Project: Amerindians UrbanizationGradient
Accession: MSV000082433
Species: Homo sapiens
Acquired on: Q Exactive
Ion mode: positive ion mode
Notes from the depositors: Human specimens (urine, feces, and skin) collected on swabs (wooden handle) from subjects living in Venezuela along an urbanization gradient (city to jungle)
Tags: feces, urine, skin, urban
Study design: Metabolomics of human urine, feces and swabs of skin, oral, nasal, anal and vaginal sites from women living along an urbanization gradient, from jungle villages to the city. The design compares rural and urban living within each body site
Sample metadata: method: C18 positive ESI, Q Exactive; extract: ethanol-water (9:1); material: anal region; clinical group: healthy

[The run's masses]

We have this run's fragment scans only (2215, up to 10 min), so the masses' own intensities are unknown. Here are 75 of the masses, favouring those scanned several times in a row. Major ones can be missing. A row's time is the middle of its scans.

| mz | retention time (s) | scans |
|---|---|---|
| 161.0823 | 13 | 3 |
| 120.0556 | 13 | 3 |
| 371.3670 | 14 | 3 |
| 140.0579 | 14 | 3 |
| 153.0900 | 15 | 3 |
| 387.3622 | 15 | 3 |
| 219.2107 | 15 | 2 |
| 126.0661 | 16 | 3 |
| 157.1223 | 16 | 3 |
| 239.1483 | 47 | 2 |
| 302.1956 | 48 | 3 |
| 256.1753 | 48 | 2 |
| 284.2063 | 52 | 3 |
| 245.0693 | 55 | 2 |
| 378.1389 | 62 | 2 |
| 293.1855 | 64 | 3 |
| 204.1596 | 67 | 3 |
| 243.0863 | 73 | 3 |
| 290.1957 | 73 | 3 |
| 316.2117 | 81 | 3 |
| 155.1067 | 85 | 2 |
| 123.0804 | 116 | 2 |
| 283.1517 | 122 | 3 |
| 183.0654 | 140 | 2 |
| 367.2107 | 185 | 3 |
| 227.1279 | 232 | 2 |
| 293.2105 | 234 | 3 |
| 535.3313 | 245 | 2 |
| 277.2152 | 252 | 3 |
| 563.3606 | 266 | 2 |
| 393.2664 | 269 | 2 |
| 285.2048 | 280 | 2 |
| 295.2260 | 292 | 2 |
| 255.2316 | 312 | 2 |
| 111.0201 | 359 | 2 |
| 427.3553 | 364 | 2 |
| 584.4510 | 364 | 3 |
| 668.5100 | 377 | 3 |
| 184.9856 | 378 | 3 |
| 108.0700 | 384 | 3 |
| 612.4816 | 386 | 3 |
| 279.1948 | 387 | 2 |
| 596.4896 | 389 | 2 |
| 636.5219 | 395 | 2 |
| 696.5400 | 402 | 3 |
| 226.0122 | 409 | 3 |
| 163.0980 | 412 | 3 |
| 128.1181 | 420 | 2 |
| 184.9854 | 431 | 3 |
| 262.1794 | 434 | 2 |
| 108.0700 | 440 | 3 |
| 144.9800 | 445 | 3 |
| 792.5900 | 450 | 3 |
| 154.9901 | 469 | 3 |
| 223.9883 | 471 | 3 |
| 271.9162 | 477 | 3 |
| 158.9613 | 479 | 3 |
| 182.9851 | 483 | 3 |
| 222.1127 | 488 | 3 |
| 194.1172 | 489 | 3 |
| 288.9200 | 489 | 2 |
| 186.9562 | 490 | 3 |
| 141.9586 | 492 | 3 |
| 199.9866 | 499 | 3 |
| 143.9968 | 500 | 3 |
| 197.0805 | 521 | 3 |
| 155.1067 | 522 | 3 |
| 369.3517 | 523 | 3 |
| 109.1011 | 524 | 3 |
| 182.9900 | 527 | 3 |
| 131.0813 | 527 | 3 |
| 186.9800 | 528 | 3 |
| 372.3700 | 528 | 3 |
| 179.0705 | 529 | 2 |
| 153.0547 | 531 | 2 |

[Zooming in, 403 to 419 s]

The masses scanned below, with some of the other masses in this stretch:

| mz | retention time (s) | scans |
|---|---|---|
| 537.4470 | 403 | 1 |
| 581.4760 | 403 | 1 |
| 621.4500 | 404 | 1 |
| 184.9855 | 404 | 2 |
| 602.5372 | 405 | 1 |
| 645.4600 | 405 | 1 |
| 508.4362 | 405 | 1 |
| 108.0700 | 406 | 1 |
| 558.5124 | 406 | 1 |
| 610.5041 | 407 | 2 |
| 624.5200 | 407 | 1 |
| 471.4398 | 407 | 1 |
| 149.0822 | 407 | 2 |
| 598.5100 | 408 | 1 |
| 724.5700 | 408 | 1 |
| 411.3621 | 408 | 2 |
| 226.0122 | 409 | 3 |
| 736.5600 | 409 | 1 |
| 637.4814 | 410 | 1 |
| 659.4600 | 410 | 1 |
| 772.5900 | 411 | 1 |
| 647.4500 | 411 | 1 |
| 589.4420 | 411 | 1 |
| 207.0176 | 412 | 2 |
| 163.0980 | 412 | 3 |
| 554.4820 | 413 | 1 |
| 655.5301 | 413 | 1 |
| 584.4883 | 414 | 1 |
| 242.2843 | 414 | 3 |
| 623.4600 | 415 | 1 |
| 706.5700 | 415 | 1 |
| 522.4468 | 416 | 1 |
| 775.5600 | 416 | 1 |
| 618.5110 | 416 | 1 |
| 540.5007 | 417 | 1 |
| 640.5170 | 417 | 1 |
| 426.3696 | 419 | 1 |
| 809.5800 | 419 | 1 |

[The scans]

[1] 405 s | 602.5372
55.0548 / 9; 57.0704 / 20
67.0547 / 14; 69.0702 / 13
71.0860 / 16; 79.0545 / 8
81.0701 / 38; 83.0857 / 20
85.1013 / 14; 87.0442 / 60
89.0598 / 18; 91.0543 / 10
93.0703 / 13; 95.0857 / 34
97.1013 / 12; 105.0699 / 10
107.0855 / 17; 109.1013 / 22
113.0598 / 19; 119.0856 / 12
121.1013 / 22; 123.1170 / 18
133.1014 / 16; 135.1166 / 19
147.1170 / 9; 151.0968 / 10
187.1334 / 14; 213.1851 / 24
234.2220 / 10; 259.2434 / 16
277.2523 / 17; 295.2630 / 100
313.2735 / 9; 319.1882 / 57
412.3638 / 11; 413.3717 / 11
By mass alone: 147.1170 C11H15+, 135.1166 C10H15+, 123.1170 C9H15+, 119.0856 C9H11+, 109.1013 C8H13+, 107.0855 C8H11+, 105.0699 C8H9+, 97.1013 C7H13+, 95.0857 C7H11+, 93.0703 C7H9+, 91.0543 C7H7+, 89.0598 C4H9O2+, 87.0442 C4H7O2+, 85.1013 C6H13+, 83.0857 C6H11+, 81.0701 C6H9+, 79.0545 C6H7+, 71.0860 C5H11+, 69.0702 C5H9+, 67.0547 C5H7+, 57.0704 C4H9+, 55.0548 C4H7+. Commonly read as 89.0598 (polyethylene glycol unit), though other structures fit.

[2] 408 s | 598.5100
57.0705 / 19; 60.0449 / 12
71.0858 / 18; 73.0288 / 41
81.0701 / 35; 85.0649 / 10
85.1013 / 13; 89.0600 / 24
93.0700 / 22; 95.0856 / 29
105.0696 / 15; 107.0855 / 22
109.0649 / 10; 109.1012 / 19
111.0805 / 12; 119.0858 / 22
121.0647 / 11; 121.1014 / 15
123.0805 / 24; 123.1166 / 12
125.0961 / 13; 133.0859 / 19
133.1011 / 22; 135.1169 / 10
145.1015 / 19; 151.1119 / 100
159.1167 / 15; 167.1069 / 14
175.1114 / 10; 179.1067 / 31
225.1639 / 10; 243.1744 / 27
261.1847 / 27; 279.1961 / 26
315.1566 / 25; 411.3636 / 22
By mass alone: 159.1167 C12H15+, 151.1119 C10H15O+, 145.1015 C11H13+, 135.1169 C10H15+, 123.1166 C9H15+, 119.0858 C9H11+, 109.1012 C8H13+, 109.0649 C7H9O+, 107.0855 C8H11+, 105.0696 C8H9+, 95.0856 C7H11+, 93.0700 C7H9+, 89.0600 C4H9O2+, 85.1013 C6H13+, 85.0649 C5H9O+, 81.0701 C6H9+, 73.0288 C3H5O2+, 71.0858 C5H11+, 60.0449 C2H6NO+, 57.0705 C4H9+. Commonly read as 89.0600 (polyethylene glycol unit), though other structures fit.

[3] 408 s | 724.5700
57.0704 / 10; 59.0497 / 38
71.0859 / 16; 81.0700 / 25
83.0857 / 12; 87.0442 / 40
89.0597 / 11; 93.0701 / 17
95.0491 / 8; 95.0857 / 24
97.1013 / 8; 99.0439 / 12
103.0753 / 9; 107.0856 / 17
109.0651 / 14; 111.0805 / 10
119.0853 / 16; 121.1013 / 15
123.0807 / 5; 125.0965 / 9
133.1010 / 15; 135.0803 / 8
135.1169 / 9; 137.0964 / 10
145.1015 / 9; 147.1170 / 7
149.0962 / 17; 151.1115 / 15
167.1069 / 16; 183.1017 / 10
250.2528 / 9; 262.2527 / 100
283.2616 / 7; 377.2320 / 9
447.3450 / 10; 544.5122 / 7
Tentatively the lipid HexCer 36:3;O2 (C42H77NO8, [M+H]+).
Peak formulas, by exact mass:
- 57.0704 = C4H9+
- 59.0497 = C3H7O+
- 71.0859 = C5H11+
- 81.0700 = C6H9+
- 83.0857 = C6H11+
- 87.0442 = C4H7O2+
- 93.0701 = C7H9+
- 95.0491 = C6H7O+
- 95.0857 = C7H11+
- 97.1013 = C7H13+
- 99.0439 = C5H7O2+
- 103.0753 = C5H11O2+
- 107.0856 = C8H11+
- 109.0651 = C7H9O+
- 111.0805 = C7H11O+
- 119.0853 = C9H11+
- 135.0803 = C9H11O+
- 135.1169 = C10H15+
- 137.0964 = C9H13O+
- 145.1015 = C11H13+
- 147.1170 = C11H15+
- 149.0962 = C10H13O+
- 151.1115 = C10H15O+
- 167.1069 = C10H15O2+
- 183.1017 = C10H15O3+
- 250.2528 = C17H32N+
- 262.2527 = C18H32N+
- 377.2320 = C22H33O5+
- 447.3450 = C28H47O4+
- 544.5122 = C36H66NO2+ (C6H12O6 lost)

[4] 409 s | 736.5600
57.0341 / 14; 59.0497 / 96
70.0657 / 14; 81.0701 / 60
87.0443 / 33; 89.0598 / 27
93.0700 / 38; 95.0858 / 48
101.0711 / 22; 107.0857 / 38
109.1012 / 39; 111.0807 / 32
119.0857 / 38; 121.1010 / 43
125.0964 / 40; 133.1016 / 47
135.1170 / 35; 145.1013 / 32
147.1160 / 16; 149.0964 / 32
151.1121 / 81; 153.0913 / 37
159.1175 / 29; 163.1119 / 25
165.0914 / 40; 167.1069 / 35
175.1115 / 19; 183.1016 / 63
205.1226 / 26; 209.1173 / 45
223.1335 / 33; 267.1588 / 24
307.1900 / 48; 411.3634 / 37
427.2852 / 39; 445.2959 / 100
By mass alone: 163.1119 C11H15O+, 159.1175 C12H15+, 151.1121 C10H15O+, 149.0964 C10H13O+, 145.1013 C11H13+, 135.1170 C10H15+, 119.0857 C9H11+, 111.0807 C7H11O+, 109.1012 C8H13+, 107.0857 C8H11+, 101.0711 C4H9N2O+, 95.0858 C7H11+, 93.0700 C7H9+, 89.0598 C4H9O2+, 87.0443 C4H7O2+, 81.0701 C6H9+, 70.0657 C4H8N+, 59.0497 C3H7O+, 57.0341 C3H5O+. Commonly read as 89.0598 (polyethylene glycol unit), though other structures fit. Ranked ion formulas (unconfirmed): C43H79NO6P+ 0.15.

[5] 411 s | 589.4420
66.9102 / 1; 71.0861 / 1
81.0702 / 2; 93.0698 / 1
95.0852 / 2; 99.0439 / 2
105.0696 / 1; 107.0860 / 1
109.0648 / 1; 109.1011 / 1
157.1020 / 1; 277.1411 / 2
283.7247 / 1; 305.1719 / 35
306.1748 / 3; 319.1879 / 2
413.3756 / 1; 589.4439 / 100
By mass alone: 95.0852 C7H11+, 81.0702 C6H9+. Ranked ion formulas (unconfirmed): C31H61N2O8+ 0.46.

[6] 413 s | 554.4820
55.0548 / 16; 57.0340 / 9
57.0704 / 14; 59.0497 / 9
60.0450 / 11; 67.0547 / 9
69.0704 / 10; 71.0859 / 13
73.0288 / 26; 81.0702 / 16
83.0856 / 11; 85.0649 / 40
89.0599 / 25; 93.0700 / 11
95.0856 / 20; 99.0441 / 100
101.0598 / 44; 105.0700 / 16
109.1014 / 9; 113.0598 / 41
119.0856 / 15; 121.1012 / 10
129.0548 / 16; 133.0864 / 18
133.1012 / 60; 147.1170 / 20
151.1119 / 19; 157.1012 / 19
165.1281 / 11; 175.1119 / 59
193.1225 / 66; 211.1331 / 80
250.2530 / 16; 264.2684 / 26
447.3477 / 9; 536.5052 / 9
By mass alone: 165.1281 C11H17O+, 157.1012 C12H13+, 151.1119 C10H15O+, 147.1170 C11H15+, 129.0548 C6H9O3+, 119.0856 C9H11+, 113.0598 C6H9O2+, 109.1014 C8H13+, 105.0700 C8H9+, 95.0856 C7H11+, 93.0700 C7H9+, 89.0599 C4H9O2+, 85.0649 C5H9O+, 83.0856 C6H11+, 81.0702 C6H9+, 73.0288 C3H5O2+, 71.0859 C5H11+, 69.0704 C5H9+, 67.0547 C5H7+, 60.0450 C2H6NO+, 59.0497 C3H7O+, 57.0704 C4H9+, 57.0340 C3H5O+, 55.0548 C4H7+. Commonly read as 89.0599 (polyethylene glycol unit), though other structures fit.

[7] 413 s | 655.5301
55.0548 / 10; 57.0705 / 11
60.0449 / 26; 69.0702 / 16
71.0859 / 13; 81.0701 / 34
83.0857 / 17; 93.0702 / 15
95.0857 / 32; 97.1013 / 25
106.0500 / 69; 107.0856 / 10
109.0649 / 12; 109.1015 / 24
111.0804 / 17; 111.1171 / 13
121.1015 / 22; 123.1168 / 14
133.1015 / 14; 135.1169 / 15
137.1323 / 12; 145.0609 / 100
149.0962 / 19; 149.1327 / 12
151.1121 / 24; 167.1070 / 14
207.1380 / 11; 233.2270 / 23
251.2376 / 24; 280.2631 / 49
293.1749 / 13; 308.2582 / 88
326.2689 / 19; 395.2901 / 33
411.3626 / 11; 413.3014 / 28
Ion C37H71N2O7+, likely [M+H]+ of C37H70N2O7; structure open.
Peak formulas, by exact mass:
- 55.0548 = C4H7+
- 57.0705 = C4H9+
- 60.0449 = C2H6NO+
- 69.0702 = C5H9+
- 71.0859 = C5H11+
- 81.0701 = C6H9+
- 83.0857 = C6H11+
- 93.0702 = C7H9+
- 95.0857 = C7H11+
- 97.1013 = C7H13+
- 106.0500 = C3H8NO3+
- 107.0856 = C8H11+
- 109.0649 = C7H9O+
- 109.1015 = C8H13+
- 111.0804 = C7H11O+
- 111.1171 = C8H15+
- 123.1168 = C9H15+
- 135.1169 = C10H15+
- 137.1323 = C10H17+
- 145.0609 = C5H9N2O3+
- 149.0962 = C10H13O+
- 149.1327 = C11H17+
- 151.1121 = C10H15O+
- 167.1070 = C10H15O2+
- 207.1380 = C13H19O2+
- 233.2270 = C17H29+
- 251.2376 = C17H31O+
- 280.2631 = C18H34NO+
- 293.1749 = C17H25O4+
- 308.2582 = C19H34NO2+
- 326.2689 = C19H36NO3+
- 395.2901 = C22H39N2O4+
- 413.3014 = C22H41N2O5+

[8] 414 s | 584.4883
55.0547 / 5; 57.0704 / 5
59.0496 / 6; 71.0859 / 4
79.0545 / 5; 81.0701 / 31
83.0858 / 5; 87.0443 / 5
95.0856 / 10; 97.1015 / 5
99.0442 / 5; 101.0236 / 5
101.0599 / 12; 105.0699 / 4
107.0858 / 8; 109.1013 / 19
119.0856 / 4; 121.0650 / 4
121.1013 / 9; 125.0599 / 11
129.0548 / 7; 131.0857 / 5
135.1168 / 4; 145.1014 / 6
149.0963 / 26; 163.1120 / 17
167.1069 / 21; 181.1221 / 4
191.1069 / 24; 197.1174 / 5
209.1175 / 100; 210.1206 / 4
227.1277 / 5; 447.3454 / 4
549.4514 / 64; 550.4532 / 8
Mass differences fit H2O + NH3 to 549.4514. Ranked ion formulas (unconfirmed): C34H66NO6+ 0.84. The first would be C34H62O6 as [M+NH4]+. Assuming C34H66NO6+: assigned product ions: 549.4514 C34H61O5+, 227.1277 C12H19O4+, 209.1175 C12H17O3+, 197.1174 C11H17O3+, 191.1069 C12H15O2+, 181.1221 C11H17O2+, 167.1069 C10H15O2+, 163.1120 C11H15O+, 149.0963 C10H13O+, 145.1014 C11H13+, 135.1168 C10H15+, 131.0857 C10H11+, 129.0548 C6H9O3+, 125.0599 C7H9O2+, 109.1013 C8H13+, 107.0858 C8H11+, 101.0599 C5H9O2+, 101.0236 C4H5O3+, 99.0442 C5H7O2+, 97.1015 C7H13+, 95.0856 C7H11+, 87.0443 C4H7O2+, 83.0858 C6H11+, 81.0701 C6H9+, 79.0545 C6H7+, 71.0859 C5H11+, 59.0496 C3H7O+, 57.0704 C4H9+, 55.0547 C4H7+.

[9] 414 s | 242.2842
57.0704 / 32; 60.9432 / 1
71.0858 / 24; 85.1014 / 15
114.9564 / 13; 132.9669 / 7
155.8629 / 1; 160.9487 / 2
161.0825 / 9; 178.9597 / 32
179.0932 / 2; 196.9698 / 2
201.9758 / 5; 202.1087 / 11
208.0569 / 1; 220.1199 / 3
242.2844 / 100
Ion formula C16H36N+; adduct and structure open.

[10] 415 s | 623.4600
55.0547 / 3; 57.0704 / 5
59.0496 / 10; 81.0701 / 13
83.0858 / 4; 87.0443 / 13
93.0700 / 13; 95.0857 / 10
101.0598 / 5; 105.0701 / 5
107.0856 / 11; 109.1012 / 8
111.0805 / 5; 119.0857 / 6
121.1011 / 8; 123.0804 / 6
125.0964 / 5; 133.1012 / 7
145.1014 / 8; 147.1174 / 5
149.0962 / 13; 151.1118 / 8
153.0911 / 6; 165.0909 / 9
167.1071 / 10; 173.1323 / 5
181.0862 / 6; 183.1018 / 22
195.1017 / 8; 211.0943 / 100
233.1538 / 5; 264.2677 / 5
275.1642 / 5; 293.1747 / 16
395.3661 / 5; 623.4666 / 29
By mass alone: 149.0962 C10H13O+, 147.1174 C11H15+, 145.1014 C11H13+, 119.0857 C9H11+, 109.1012 C8H13+, 107.0856 C8H11+, 105.0701 C8H9+, 95.0857 C7H11+, 93.0700 C7H9+, 87.0443 C4H7O2+, 81.0701 C6H9+, 59.0496 C3H7O+.

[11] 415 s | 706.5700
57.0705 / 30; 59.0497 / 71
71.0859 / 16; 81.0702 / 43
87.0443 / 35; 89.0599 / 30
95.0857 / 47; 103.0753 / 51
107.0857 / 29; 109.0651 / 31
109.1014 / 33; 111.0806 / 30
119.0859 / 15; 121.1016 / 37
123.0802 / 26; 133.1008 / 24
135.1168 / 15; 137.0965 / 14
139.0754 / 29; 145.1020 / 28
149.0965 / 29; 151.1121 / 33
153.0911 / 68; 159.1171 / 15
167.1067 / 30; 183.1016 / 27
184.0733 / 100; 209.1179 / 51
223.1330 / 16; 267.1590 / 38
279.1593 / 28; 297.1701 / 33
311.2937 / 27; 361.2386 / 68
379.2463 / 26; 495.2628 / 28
By mass alone: 159.1171 C12H15+, 151.1121 C10H15O+, 149.0965 C10H13O+, 145.1020 C11H13+, 137.0965 C9H13O+, 135.1168 C10H15+, 119.0859 C9H11+, 111.0806 C7H11O+, 109.1014 C8H13+, 109.0651 C7H9O+, 107.0857 C8H11+, 95.0857 C7H11+, 89.0599 C4H9O2+, 87.0443 C4H7O2+, 81.0702 C6H9+, 71.0859 C5H11+, 59.0497 C3H7O+, 57.0705 C4H9+. Commonly read as 89.0599 (polyethylene glycol unit), though other structures fit.

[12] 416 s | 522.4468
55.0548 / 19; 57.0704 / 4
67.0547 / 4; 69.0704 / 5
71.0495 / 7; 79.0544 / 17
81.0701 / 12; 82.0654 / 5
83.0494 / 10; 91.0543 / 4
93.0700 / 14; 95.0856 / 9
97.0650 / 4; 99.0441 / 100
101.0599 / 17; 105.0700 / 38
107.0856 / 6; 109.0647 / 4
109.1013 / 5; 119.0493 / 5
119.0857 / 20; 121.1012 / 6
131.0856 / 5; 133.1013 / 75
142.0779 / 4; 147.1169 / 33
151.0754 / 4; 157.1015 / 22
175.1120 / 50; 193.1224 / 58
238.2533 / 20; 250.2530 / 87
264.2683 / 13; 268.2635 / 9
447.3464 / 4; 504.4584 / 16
By mass alone: 157.1015 C12H13+, 147.1169 C11H15+, 119.0857 C9H11+, 107.0856 C8H11+, 105.0700 C8H9+, 101.0599 C5H9O2+, 99.0441 C5H7O2+, 95.0856 C7H11+, 93.0700 C7H9+, 83.0494 C5H7O+, 82.0654 C5H8N+, 81.0701 C6H9+, 79.0544 C6H7+, 71.0495 C4H7O+, 55.0548 C4H7+.

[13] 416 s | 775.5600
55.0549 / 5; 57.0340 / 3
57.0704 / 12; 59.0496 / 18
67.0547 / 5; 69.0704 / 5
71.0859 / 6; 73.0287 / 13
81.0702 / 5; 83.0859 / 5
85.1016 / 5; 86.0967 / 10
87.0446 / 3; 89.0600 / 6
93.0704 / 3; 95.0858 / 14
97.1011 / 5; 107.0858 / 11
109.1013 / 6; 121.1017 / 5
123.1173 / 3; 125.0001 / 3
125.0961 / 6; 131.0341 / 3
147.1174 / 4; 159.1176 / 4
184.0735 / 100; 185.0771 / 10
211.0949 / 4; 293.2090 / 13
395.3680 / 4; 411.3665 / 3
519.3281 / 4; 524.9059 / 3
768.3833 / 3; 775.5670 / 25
By mass alone: 109.1013 C8H13+, 107.0858 C8H11+, 95.0858 C7H11+, 89.0600 C4H9O2+, 86.0967 C5H12N+, 85.1016 C6H13+, 81.0702 C6H9+, 73.0287 C3H5O2+, 71.0859 C5H11+, 69.0704 C5H9+, 67.0547 C5H7+, 59.0496 C3H7O+, 57.0704 C4H9+, 55.0549 C4H7+.

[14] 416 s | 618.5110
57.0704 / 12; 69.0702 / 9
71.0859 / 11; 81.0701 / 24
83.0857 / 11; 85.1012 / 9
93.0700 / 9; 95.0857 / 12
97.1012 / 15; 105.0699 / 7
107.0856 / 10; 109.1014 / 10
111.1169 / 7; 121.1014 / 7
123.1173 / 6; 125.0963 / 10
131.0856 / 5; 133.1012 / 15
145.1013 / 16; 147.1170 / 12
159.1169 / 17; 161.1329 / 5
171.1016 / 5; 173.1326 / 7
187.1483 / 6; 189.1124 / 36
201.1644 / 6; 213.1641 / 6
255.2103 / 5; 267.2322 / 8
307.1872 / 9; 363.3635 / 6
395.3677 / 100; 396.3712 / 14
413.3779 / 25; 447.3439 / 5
Ion C38H68NO5+, likely [M+NH4]+ of C38H64O5; structure open.
Peak formulas, by exact mass:
- 57.0704 = C4H9+
- 69.0702 = C5H9+
- 71.0859 = C5H11+
- 81.0701 = C6H9+
- 83.0857 = C6H11+
- 85.1012 = C6H13+
- 93.0700 = C7H9+
- 95.0857 = C7H11+
- 97.1012 = C7H13+
- 105.0699 = C8H9+
- 107.0856 = C8H11+
- 109.1014 = C8H13+
- 111.1169 = C8H15+
- 123.1173 = C9H15+
- 131.0856 = C10H11+
- 145.1013 = C11H13+
- 147.1170 = C11H15+
- 159.1169 = C12H15+
- 161.1329 = C12H17+
- 171.1016 = C9H15O3+
- 173.1326 = C13H17+
- 187.1483 = C14H19+
- 189.1124 = C9H17O4+
- 201.1644 = C15H21+
- 213.1641 = C16H21+
- 255.2103 = C19H27+
- 267.2322 = C17H31O2+
- 363.3635 = C25H47O+
- 395.3677 = C29H47+
- 413.3779 = C29H49O+

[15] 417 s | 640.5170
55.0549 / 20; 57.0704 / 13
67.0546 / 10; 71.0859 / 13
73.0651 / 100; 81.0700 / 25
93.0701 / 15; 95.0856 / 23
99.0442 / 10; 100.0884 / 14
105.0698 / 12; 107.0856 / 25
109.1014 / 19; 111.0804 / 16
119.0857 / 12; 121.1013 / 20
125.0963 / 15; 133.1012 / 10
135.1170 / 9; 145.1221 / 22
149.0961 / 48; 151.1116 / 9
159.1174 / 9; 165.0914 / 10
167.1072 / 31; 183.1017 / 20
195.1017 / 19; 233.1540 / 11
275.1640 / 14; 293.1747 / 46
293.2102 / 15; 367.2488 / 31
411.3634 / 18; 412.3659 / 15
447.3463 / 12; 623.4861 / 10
By mass alone: 159.1174 C12H15+, 135.1170 C10H15+, 119.0857 C9H11+, 109.1014 C8H13+, 107.0856 C8H11+, 105.0698 C8H9+, 99.0442 C5H7O2+, 95.0856 C7H11+, 93.0701 C7H9+, 81.0700 C6H9+, 73.0651 C4H9O+, 71.0859 C5H11+, 67.0546 C5H7+, 57.0704 C4H9+, 55.0549 C4H7+. Ranked ion formulas (unconfirmed): C37H70NO7+ 0.18.

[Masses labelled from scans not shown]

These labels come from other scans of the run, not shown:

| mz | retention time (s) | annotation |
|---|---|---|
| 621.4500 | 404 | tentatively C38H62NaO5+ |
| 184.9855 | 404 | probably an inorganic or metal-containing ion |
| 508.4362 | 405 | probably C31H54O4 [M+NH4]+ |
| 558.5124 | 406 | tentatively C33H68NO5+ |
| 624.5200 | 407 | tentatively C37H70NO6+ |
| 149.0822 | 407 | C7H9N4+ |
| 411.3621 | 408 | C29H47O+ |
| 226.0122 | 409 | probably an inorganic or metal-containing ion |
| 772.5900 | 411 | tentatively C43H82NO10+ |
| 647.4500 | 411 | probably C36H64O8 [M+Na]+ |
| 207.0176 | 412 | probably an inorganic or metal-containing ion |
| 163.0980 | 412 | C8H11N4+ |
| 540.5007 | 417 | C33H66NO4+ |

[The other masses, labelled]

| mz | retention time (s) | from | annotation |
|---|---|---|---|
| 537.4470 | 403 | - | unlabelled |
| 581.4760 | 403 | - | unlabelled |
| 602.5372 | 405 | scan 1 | unlabelled |
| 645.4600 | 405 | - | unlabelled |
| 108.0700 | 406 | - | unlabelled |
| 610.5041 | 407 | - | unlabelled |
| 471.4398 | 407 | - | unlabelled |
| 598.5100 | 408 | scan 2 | unlabelled |
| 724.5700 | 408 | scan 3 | tentatively HexCer 36:3;O2, C42H77NO8 [M+H]+ |
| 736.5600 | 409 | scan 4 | unlabelled |
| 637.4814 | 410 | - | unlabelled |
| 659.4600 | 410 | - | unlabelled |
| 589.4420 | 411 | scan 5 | unlabelled |
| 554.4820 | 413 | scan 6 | unlabelled |
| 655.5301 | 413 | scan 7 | probably C37H70N2O7 [M+H]+ |
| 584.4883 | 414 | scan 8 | unlabelled |
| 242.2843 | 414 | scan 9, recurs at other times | probably C16H36N+ (perhaps background, or a peak's tail) |
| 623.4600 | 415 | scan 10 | unlabelled |
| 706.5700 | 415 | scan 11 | unlabelled |
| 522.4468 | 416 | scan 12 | unlabelled |
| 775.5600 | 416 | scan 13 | unlabelled |
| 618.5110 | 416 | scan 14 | probably C38H64O5 [M+NH4]+ |
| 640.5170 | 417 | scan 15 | unlabelled |
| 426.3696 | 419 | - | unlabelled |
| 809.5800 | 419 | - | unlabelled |